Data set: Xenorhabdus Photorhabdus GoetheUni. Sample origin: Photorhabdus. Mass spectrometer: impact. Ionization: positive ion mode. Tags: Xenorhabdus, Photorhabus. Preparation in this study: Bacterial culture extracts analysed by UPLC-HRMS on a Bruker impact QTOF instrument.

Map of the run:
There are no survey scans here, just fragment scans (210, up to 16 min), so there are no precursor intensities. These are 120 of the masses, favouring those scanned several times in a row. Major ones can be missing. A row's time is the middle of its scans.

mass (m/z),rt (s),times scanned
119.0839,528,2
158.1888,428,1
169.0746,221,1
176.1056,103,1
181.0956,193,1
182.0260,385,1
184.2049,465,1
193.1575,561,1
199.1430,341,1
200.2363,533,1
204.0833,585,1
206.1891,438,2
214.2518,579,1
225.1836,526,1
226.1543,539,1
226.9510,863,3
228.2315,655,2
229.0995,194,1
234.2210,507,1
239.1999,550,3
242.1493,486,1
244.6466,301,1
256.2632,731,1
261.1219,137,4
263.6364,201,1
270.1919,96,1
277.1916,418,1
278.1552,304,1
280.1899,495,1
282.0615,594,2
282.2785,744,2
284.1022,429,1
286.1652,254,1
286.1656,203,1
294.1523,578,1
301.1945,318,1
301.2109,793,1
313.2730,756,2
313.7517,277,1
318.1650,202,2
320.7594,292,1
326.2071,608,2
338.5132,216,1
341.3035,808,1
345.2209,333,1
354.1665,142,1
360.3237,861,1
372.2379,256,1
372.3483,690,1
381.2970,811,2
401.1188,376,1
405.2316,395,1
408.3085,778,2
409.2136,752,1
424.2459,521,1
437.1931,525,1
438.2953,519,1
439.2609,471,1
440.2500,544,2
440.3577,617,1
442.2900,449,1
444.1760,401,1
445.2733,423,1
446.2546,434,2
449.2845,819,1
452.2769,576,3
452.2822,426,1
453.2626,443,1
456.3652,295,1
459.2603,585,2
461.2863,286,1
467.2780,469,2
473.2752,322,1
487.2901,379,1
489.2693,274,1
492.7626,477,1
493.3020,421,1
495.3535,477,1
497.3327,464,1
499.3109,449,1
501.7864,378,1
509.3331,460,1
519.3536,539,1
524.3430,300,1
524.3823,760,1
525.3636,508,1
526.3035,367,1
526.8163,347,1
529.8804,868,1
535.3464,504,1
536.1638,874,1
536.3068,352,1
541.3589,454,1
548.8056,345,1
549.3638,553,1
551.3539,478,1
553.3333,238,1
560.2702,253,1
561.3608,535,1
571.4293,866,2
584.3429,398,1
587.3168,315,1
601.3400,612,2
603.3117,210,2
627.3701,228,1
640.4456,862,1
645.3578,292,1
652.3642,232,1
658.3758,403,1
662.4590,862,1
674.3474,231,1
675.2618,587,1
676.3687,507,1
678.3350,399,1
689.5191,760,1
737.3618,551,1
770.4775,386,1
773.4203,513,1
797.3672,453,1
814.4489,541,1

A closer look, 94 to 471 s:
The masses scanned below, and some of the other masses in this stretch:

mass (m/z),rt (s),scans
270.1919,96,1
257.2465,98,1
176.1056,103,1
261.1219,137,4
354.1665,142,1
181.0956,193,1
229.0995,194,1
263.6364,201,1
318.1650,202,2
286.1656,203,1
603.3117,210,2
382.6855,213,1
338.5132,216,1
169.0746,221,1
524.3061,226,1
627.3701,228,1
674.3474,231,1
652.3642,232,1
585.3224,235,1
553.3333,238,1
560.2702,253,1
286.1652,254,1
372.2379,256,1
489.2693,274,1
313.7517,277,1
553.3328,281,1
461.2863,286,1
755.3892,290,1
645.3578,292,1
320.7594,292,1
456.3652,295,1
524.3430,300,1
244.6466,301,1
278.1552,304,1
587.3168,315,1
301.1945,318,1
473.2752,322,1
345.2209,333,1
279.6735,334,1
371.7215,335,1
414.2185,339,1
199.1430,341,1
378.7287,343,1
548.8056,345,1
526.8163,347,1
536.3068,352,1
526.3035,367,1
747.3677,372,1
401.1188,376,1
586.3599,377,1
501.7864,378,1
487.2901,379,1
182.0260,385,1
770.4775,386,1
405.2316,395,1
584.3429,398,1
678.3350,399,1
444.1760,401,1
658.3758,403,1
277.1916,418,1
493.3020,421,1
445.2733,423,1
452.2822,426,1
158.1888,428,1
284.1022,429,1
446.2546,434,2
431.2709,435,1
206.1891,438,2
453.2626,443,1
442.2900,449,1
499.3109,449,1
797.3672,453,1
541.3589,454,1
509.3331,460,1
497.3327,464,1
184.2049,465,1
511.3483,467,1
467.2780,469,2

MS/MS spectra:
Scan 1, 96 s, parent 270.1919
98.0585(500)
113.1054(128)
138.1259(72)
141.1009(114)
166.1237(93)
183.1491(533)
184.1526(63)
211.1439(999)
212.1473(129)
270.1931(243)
C12H24N5O2+; most likely C12H23N5O2 as [M+H]+. No structure assigned. (p = 0.95). Class: Carboxylic acids and derivatives.
Chance of each structure for C12H23N5O2 [M+H]+: cyclo(L-Leu-Arg), CC(C)CC1NC(=O)C(CCCNC(=N)N)NC1=O 0.44 | CCC(C)C1NC(=O)C(CCCNC(=N)N)NC1=O (in silico) 0.07 | none of these 0.49
Peak assignments: m/z 98.0585 C5H8NO+ | m/z 113.1054 C6H13N2+ | m/z 138.1259 C9H16N+ | m/z 141.1009 C7H13N2O+ | m/z 183.1491 C10H19N2O+ loss of C2H5N3O | m/z 211.1439 C11H19N2O2+ loss of CH5N3 | m/z 270.1931 precursor

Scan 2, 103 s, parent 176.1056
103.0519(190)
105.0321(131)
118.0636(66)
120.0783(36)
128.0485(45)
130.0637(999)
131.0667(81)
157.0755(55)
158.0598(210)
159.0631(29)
Ion formula C11H14NO+; adduct and structure open. (p = 0.99).
Peak assignments: m/z 103.0519 C8H7+ loss of C3H7NO | m/z 105.0321 C7H5O+ loss of C4H9N | m/z 118.0636 C8H8N+ loss of C3H6O | m/z 128.0485 C9H6N+ | m/z 130.0637 C9H8N+ loss of C2H6O

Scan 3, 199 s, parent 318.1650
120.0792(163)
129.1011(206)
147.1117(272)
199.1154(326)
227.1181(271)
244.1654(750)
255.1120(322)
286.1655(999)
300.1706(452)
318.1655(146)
Best ion formula, uncertain: C13H24N3O6+. The call may need more than this one scan.

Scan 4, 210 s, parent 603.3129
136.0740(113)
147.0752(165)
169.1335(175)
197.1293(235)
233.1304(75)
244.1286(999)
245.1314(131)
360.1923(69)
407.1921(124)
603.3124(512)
[M+H]+ of C29H42N6O8; probably CC(C)C(N)C(=O)N1CCCC1C(=O)NC(Cc1ccc(O)cc1)C(=O)N1CCCC1C(=O)NC(CCC(N)=O)C(=O)O or a near isomer. (p = 0.77). Class: Polypeptides.
Peak assignments: m/z 136.0740 C8H10NO+ | m/z 147.0752 C5H11N2O3+ | m/z 169.1335 C9H17N2O+ | m/z 197.1293 C15H17+ | m/z 233.1304 C18H17+ | m/z 603.3124 precursor

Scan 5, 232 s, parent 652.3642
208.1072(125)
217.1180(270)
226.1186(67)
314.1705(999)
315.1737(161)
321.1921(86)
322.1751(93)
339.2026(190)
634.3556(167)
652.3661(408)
C30H50N7O9+; most likely C30H49N7O9 as [M+H]+. No structure assigned. (p = 0.96). Class: Polypeptides.
Chance of each structure for C30H49N7O9 [M+H]+: CC(C)CC(NC(=O)C1CCCN1C(=O)C(N)CCC(N)=O)C(=O)N1CCCC1C(=O)N1CCCC1C(=O)NC(C(=O)O)C(C)O (in silico) 0.16 | none of these 0.84
Peak assignments: m/z 208.1072 C10H14N3O2+ | m/z 634.3556 C30H48N7O8+ loss of H2O | m/z 652.3661 precursor

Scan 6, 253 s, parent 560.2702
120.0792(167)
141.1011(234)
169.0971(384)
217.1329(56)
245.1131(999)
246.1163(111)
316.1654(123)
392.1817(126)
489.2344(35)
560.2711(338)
[M+H]+ of C27H37N5O8; probably CC(N)C(=O)N1CCCC1C(=O)NC(Cc1ccccc1)C(=O)N1CCCC1C(=O)NC(CCC(=O)O)C(=O)O or a near isomer. (p = 0.76).
Peak assignments: m/z 120.0792 C8H10N+ | m/z 141.1011 C7H13N2O+ | m/z 169.0971 C8H13N2O2+ | m/z 217.1329 C13H17N2O+ | m/z 560.2711 precursor

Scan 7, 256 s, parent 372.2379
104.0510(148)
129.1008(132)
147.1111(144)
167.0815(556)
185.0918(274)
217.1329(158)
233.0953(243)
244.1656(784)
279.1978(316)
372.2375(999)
Formula: undetermined. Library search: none.

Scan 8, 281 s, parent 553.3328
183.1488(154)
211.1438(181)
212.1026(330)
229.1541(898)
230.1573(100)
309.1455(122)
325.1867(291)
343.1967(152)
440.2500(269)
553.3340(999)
C26H45N6O7+; most likely C26H44N6O7 as [M+H]+. No structure assigned. (p = 1.00).
Peak assignments: m/z 183.1488 C10H19N2O+ | m/z 309.1455 C9H21N6O6+ | m/z 325.1867 C15H25N4O4+ | m/z 553.3340 precursor

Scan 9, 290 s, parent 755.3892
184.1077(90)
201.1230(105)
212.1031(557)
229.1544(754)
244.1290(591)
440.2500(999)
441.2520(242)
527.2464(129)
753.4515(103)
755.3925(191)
C33H55N8O12+; most likely C33H54N8O12 as [M+H]+. No structure assigned. (p = 0.96).
Peak assignments: m/z 201.1230 C9H17N2O3+ | m/z 755.3925 precursor

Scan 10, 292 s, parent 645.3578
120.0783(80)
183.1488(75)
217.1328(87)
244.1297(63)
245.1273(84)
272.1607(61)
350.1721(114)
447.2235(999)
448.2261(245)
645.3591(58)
C32H49N6O8+; most likely C32H48N6O8 as [M+H]+. No structure assigned. (p = 0.97). Class: Polypeptides.
Chance of each structure for C32H48N6O8 [M+H]+: CC(C)C(N)C(=O)NC(C(=O)N1CCCC1C(=O)N1CCCC1C(=O)NC(Cc1ccccc1)C(=O)NC(CO)C(=O)O)C(C)C (in silico) 0.09 | CCC(N)C(=O)NC(C(=O)N1CCCC1C(=O)N1CCCC1C(=O)NC(Cc1ccccc1)C(=O)NC(CO)C(=O)O)C(C)CC (in silico) 0.05 | none of these 0.86
Peak assignments: m/z 120.0783 C8H10N+ | m/z 183.1488 C10H19N2O+ | m/z 217.1328 C13H17N2O+ | m/z 244.1297 C15H18NO2+ | m/z 350.1721 C22H24NO3+ | m/z 447.2235 C22H31N4O6+ | m/z 645.3591 precursor

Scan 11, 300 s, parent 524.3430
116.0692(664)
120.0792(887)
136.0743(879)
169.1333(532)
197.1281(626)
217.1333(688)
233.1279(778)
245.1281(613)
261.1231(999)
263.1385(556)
[M+H]+ of C26H45N5O6; a weak lead is CC(C)CC(NC(=O)C(N)C(C)C)C(=O)N1CCCC1C(=O)NC(C(=O)N1CCCC1C(=O)O)C(C)C or something close to it. (p = 0.52). Class: Polypeptides. A better scan would help confirm this.
Chance of each structure for C26H45N5O6 [M+H]+: CC(C)CC(NC(=O)C(N)C(C)C)C(=O)N1CCCC1C(=O)NC(C(=O)N1CCCC1C(=O)O)C(C)C 0.36 | CCC(C)C(NC(=O)C(N)C(C)C)C(=O)N1CCCC1C(=O)NC(C(=O)N1CCCC1C(=O)O)C(C)C (in silico) 0.04 | none of these 0.60
Peak assignments: m/z 116.0692 C5H10NO2+ | m/z 120.0792 C8H10N+ | m/z 136.0743 C8H10NO+ | m/z 169.1333 C9H17N2O+ | m/z 197.1281 C10H17N2O2+ | m/z 217.1333 C13H17N2O+

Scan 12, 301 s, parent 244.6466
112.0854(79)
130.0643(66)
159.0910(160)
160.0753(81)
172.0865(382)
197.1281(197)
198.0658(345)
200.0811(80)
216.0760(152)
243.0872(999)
Formula: undetermined. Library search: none.

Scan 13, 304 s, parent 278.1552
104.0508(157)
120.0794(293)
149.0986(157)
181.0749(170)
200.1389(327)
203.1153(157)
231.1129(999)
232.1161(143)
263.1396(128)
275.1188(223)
Formula: undetermined. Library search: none.

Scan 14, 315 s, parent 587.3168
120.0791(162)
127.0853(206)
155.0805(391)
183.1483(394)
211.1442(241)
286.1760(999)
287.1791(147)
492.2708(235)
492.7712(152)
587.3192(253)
C29H43N6O7+; most likely C29H42N6O7 as [M+H]+. No structure assigned. (p = 0.94). Class: Polypeptides.
Chance of each structure for C29H42N6O7 [M+H]+: CC(C)CC(NC(=O)C1CCCN1C(=O)C(Cc1ccccc1)NC(=O)C1CCCN1C(=O)CN)C(=O)NCC(=O)O (in silico) 0.13 | CCC(C)C(NC(=O)C1CCCN1C(=O)C(Cc1ccccc1)NC(=O)C1CCCN1C(=O)CN)C(=O)NCC(=O)O (in silico) 0.06 | none of these 0.81
Peak assignments: m/z 120.0791 C8H10N+ | m/z 127.0853 C6H11N2O+ | m/z 155.0805 C7H11N2O2+ | m/z 183.1483 C10H19N2O+ | m/z 492.2708 C25H38N3O7+ loss of C4H5N3 | m/z 587.3192 precursor

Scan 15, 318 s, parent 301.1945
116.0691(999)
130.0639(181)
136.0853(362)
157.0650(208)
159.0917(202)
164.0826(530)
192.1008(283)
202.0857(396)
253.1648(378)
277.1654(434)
Small ions: 116.0691 C5H10NO2+. Formula: undetermined. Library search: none.

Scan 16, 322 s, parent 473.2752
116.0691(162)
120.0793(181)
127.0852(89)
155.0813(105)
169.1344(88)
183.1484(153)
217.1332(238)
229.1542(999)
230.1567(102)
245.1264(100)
C25H37N4O5+; most likely C25H36N4O5 as [M+H]+. No structure assigned. (p = 0.93). Class: Polypeptides.
Chance of each structure for C25H36N4O5 [M+H]+: CCC(C)C(NC(=O)C1CCCN1C(=O)C(Cc1ccccc1)NC(=O)C1CCCN1)C(=O)O (in silico) 0.11 | CC(C)CC(NC(=O)C1CCCN1C(=O)C(Cc1ccccc1)NC(=O)C1CCCN1)C(=O)O (in silico) 0.06 | none of these 0.83
Peak assignments: m/z 116.0691 C5H10NO2+ | m/z 120.0793 C8H10N+ | m/z 127.0852 C6H11N2O+ | m/z 155.0813 C7H11N2O2+ | m/z 183.1484 C10H19N2O+ | m/z 217.1332 C13H17N2O+ | m/z 245.1264 C14H17N2O2+

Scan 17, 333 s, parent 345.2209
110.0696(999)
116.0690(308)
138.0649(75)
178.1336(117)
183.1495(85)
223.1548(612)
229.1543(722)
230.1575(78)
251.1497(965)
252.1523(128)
Probably not a sample metabolite as such: magnesium adduct ion, MgC13H34N2O5Na+. (p = 0.51)

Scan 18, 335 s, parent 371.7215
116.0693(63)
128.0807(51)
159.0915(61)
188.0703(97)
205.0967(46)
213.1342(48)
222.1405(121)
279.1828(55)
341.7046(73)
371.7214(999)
Small ions: 116.0693 C5H10NO2+. Formula: undetermined. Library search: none.

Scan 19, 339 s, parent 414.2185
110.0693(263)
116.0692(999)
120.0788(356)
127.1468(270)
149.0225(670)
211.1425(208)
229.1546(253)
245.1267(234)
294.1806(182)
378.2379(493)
Neutral losses: HCl to 378.2379. Small ions: 127.1468 C9H19+, 116.0692 C5H10NO2+. Formula: undetermined. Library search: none.

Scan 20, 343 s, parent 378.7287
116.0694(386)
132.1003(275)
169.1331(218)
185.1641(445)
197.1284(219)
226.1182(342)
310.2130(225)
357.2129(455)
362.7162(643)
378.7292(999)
Small ions: 116.0694 C5H10NO2+. Formula: undetermined. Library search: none.

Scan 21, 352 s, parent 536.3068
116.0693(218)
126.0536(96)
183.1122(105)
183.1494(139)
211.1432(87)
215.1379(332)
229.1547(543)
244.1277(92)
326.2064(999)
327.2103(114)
Ion formula C26H42N5O7+; adduct and structure open. (p = 0.95).
Peak assignments: m/z 116.0693 C5H10NO2+ | m/z 126.0536 C6H8NO2+ | m/z 183.1122 C9H15N2O2+ | m/z 183.1494 C10H19N2O+ | m/z 211.1432 C11H19N2O2+ | m/z 215.1379 C10H19N2O3+ | m/z 244.1277 C10H18N3O4+

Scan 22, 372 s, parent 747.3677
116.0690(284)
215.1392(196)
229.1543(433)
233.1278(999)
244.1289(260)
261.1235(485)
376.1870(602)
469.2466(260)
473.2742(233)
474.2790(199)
C39H51N6O9+; most likely C39H50N6O9 as [M+H]+. No structure assigned. (p = 0.89). Class: Polypeptides. A better scan would help confirm this.
Peak assignments: m/z 116.0690 C5H10NO2+

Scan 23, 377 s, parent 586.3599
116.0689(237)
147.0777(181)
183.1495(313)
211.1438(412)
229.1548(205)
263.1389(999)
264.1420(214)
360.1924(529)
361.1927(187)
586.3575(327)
C31H48N5O6+; most likely C31H47N5O6 as [M+H]+. No structure assigned. (p = 0.94).
Chance of each structure for C31H47N5O6 [M+H]+: CC(C)CC(N)C(=O)N1CCCC1C(=O)NC(CC(C)C)C(=O)N1CCCC1C(=O)NC(Cc1ccccc1)C(=O)O 0.10 | CCC(C)C(NC(=O)C1CCCN1C(=O)C(N)CC(C)C)C(=O)N1CCCC1C(=O)NC(Cc1ccccc1)C(=O)O (in silico) 0.03 | none of these 0.87
Peak assignments: m/z 116.0689 C5H10NO2+ | m/z 183.1495 C10H19N2O+ | m/z 360.1924 C19H26N3O4+ | m/z 586.3575 precursor

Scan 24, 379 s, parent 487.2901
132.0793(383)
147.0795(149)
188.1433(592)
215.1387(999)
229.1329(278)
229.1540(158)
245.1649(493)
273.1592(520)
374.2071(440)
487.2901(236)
C26H39N4O5+; most likely C26H38N4O5 as [M+H]+. No structure assigned. (p = 0.75).
Peak assignments: m/z 132.0793 C9H10N+ | m/z 147.0795 C10H11O+ | m/z 188.1433 C13H18N+ | m/z 229.1329 C14H17N2O+ | m/z 245.1649 C15H21N2O+ | m/z 273.1592 C16H21N2O2+ | m/z 487.2901 precursor

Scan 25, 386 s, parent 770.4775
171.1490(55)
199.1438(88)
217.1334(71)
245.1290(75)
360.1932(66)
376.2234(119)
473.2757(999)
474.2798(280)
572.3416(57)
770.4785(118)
C40H64N7O8+; most likely C40H63N7O8 as [M+H]+. No structure assigned. (p = 0.94). Class: Polypeptides.
Chance of each structure for C40H63N7O8 [M+H]+: CC(C)CC(NC(=O)C(Cc1ccccc1)NC(=O)C1CCCN1C(=O)C1CCCN1C(=O)C(NC(=O)C(NC(=O)C(N)C(C)C)C(C)C)C(C)C)C(=O)O (in silico) 0.15 | none of these 0.85
Peak assignments: m/z 171.1490 C9H19N2O+ | m/z 199.1438 C10H19N2O2+ | m/z 217.1334 C13H17N2O+ | m/z 245.1290 C19H17+ | m/z 572.3416 C30H46N5O6+ | m/z 770.4785 precursor

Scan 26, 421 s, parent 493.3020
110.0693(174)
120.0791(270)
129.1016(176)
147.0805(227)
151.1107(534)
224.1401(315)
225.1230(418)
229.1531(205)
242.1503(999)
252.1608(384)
[M+H]+ of C25H40N4O6; a weak lead is Glidobactin F, CCCCCC=CC=CC(=O)NC(C(=O)NC1CC(O)CCNC(=O)C=CC(C)NC1=O)C(C)O or something close to it. (p = 0.55). Class: Carboxylic acids and derivatives.
Peak assignments: m/z 110.0693 C5H8N3+ | m/z 120.0791 C8H10N+ | m/z 129.1016 C6H13N2O+ | m/z 147.0805 C10H11O+ | m/z 151.1107 C10H15O+ | m/z 224.1401 C16H18N+ | m/z 229.1531 C11H21N2O3+

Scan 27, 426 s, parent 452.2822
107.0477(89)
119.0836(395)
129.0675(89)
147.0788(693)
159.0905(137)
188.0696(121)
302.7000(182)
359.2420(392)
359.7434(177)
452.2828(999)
Formula: undetermined. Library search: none.

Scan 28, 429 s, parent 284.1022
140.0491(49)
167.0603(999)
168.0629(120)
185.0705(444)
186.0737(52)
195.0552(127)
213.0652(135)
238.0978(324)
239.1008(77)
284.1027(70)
C15H14N3O3+; most likely C15H13N3O3 as [M+H]+. No structure assigned. (p = 0.74).
Peak assignments: m/z 140.0491 C10H6N+ | m/z 167.0603 C11H7N2+ | m/z 185.0705 C11H9N2O+ loss of C4H5NO2 | m/z 195.0552 C12H7N2O+ loss of C3H7NO2 | m/z 213.0652 C12H9N2O2+ loss of C3H5NO | m/z 238.0978 C14H12N3O+ loss of CH2O2 | m/z 284.1027 precursor

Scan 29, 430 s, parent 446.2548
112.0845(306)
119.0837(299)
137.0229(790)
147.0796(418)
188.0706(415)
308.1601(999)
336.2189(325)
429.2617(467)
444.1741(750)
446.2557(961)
Formula: undetermined. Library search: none.

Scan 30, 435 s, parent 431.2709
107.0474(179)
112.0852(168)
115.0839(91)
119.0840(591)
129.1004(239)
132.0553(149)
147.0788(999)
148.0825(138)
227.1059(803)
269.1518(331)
Small ions: 115.0839 C5H11N2O+. Formula: undetermined. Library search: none.

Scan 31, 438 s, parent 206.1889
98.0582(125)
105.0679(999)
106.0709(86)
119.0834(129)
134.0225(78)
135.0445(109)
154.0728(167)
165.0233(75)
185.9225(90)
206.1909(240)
Best ion formula, uncertain: C14H24N+. (p = 0.83). Class: Benzene and substituted derivatives.
Peak assignments: m/z 105.0679 C8H9+ | m/z 119.0834 C9H11+ loss of C5H13N

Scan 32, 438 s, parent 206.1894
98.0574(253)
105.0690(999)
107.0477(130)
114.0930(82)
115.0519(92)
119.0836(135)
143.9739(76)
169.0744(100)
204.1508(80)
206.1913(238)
Best ion formula, uncertain: C14H24N+. (p = 0.83).
Peak assignments: m/z 105.0690 C8H9+ | m/z 119.0836 C9H11+ loss of C5H13N

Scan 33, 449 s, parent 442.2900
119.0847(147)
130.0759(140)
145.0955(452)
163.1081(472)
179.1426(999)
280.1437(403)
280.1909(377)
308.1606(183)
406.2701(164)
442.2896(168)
Neutral losses: 2 H2O to 406.2701. Formula candidates: C22H40N3O6+ 0.39. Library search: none.

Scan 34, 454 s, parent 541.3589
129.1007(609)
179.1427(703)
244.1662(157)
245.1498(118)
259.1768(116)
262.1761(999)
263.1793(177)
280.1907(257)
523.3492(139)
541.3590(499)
[M+H]+ of C27H48N4O7; a weak lead is Luminmycin B, CCCCCCCC=CC=CC(=O)NC(C(=O)NC(CCCCN)C(=O)NC(C)C(O)CC(=O)O)C(C)O or something close to it. (p = 0.50).
Peak assignments: m/z 129.1007 C6H13N2O+ | m/z 179.1427 C12H19O+ | m/z 244.1662 C16H22NO+ | m/z 523.3492 C27H47N4O6+ loss of H2O | m/z 541.3590 precursor

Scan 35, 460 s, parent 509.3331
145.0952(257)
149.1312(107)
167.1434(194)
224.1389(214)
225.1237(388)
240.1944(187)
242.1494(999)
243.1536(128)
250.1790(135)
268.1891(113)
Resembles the [M+H]+ spectrum of *N=C(C(=O)NC1CC(O)CCNC(=O)C=CC(C)NC1=O)C(C)O with * = one 12:1 acyl chain (m/z 521.3334); the precursor differs by -C. 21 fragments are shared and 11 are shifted. So [M+H]+ of C26H44N4O6. The link is tentative.
Peak assignments: m/z 145.0952 C6H13N2O2+ | m/z 149.1312 C11H17+ | m/z 167.1434 C11H19O+ | m/z 240.1944 C14H26NO2+ | m/z 250.1790 C15H24NO2+ | m/z 268.1891 C15H26NO3+

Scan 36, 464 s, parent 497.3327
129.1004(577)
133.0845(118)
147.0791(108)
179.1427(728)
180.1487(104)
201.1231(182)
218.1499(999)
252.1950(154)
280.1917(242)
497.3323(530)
[M+H]+ of C25H44N4O6; a weak lead is Luminmycin C, CCCCCCCC=CC=CC(=O)NC(C(=O)NC(CCCCN)C(=O)NC(C)C(=O)O)C(C)O or something close to it. (p = 0.51). Class: Carboxylic acids and derivatives.
Chance of each structure for C25H44N4O6 [M+H]+: Luminmycin C, CCCCCCCC=CC=CC(=O)NC(C(=O)NC(CCCCN)C(=O)NC(C)C(=O)O)C(C)O 0.41 | none of these 0.59
Peak assignments: m/z 129.1004 C6H13N2O+ | m/z 147.0791 C10H11O+ | m/z 179.1427 C12H19O+ | m/z 201.1231 C9H17N2O3+ | m/z 252.1950 C15H26NO2+ | m/z 497.3323 precursor

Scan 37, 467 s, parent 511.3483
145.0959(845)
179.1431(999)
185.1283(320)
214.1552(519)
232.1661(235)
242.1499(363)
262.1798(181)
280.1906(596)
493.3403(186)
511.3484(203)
Formula candidates: C31H47N2O4+ 0.63; C24H52N2O7P+ 0.23. If right, neutral C31H46N2O4, [M+H]+. If C31H47N2O4+: fragment formulas: 493.3403 C31H45N2O3+, 262.1798 C16H24NO2+, 242.1499 C16H20NO+, 232.1661 C15H22NO+, 214.1552 C15H20N+, 185.1283 C9H17N2O2+, 179.1431 C12H19O+, 145.0959 C6H13N2O2+. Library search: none.

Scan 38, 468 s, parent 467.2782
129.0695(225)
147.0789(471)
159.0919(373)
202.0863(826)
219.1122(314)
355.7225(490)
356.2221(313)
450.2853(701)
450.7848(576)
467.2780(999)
Formula: undetermined. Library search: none.

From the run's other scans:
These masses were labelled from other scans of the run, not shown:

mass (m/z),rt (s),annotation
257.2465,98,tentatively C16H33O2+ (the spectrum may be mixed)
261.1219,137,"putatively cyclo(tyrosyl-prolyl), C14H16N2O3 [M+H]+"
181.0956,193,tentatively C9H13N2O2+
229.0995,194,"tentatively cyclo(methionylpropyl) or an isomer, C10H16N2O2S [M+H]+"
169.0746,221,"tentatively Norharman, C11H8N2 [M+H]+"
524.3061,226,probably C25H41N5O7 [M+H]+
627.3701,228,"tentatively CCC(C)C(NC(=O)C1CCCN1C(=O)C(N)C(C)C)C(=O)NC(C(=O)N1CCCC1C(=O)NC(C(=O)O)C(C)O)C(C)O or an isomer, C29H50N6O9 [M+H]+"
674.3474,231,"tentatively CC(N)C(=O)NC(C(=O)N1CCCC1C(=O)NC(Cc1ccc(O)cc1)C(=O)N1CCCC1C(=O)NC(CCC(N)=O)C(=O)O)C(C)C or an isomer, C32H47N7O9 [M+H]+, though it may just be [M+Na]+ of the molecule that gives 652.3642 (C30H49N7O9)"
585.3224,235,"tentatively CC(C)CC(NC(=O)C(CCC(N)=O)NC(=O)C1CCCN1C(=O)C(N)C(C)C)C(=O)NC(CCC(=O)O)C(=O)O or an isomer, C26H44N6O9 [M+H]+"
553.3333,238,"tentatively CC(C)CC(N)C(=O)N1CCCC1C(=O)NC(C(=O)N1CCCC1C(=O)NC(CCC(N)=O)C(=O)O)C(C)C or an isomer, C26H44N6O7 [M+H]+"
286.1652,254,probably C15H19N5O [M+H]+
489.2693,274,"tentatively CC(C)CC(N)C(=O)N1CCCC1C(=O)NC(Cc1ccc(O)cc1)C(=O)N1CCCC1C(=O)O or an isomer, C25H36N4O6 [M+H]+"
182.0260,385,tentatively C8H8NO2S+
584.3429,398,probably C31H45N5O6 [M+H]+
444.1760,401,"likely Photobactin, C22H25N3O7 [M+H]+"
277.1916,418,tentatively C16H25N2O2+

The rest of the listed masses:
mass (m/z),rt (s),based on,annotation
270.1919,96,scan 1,probably C12H23N5O2 [M+H]+
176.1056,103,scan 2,C11H14NO+
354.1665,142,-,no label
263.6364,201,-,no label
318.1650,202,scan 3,tentatively C13H24N3O6+
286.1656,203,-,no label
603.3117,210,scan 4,"likely CC(C)C(N)C(=O)N1CCCC1C(=O)NC(Cc1ccc(O)cc1)C(=O)N1CCCC1C(=O)NC(CCC(N)=O)C(=O)O or an isomer, C29H42N6O8 [M+H]+"
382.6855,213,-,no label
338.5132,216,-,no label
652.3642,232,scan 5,probably C30H49N7O9 [M+H]+
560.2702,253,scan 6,"likely CC(N)C(=O)N1CCCC1C(=O)NC(Cc1ccccc1)C(=O)N1CCCC1C(=O)NC(CCC(=O)O)C(=O)O or an isomer, C27H37N5O8 [M+H]+"
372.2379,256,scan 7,no label
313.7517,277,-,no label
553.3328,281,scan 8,probably C26H44N6O7 [M+H]+
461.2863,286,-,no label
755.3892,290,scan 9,probably C33H54N8O12 [M+H]+
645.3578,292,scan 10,probably C32H48N6O8 [M+H]+
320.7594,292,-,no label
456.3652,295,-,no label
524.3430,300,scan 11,"tentatively CC(C)CC(NC(=O)C(N)C(C)C)C(=O)N1CCCC1C(=O)NC(C(=O)N1CCCC1C(=O)O)C(C)C or an isomer, C26H45N5O6 [M+H]+"
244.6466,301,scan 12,no label
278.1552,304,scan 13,no label
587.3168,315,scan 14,probably C29H42N6O7 [M+H]+
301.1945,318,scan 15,no label
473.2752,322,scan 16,probably C25H36N4O5 [M+H]+
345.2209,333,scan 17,probably a magnesium adduct ion
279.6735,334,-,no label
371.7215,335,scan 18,no label
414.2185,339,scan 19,no label
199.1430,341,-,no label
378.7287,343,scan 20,no label
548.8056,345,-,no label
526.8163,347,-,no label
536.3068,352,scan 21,C26H42N5O7+
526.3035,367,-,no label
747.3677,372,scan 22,probably C39H50N6O9 [M+H]+
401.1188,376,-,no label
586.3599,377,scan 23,probably C31H47N5O6 [M+H]+
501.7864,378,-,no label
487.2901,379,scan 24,probably C26H38N4O5 [M+H]+
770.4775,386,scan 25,probably C40H63N7O8 [M+H]+
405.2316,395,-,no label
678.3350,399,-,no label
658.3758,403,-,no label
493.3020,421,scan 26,"tentatively Glidobactin F or an isomer, C25H40N4O6 [M+H]+"
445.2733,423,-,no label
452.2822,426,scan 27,no label
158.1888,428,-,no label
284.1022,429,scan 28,probably C15H13N3O3 [M+H]+
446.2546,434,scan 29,no label
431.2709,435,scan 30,no label
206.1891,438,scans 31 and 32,tentatively C14H24N+
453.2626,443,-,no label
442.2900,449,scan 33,no label
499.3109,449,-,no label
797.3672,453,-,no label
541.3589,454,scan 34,"tentatively Luminmycin B or an isomer, C27H48N4O7 [M+H]+"
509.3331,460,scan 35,probably C26H44N4O6 [M+H]+
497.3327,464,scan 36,"tentatively Luminmycin C or an isomer, C25H44N4O6 [M+H]+"
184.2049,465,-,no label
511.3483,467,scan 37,no label
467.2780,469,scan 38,no label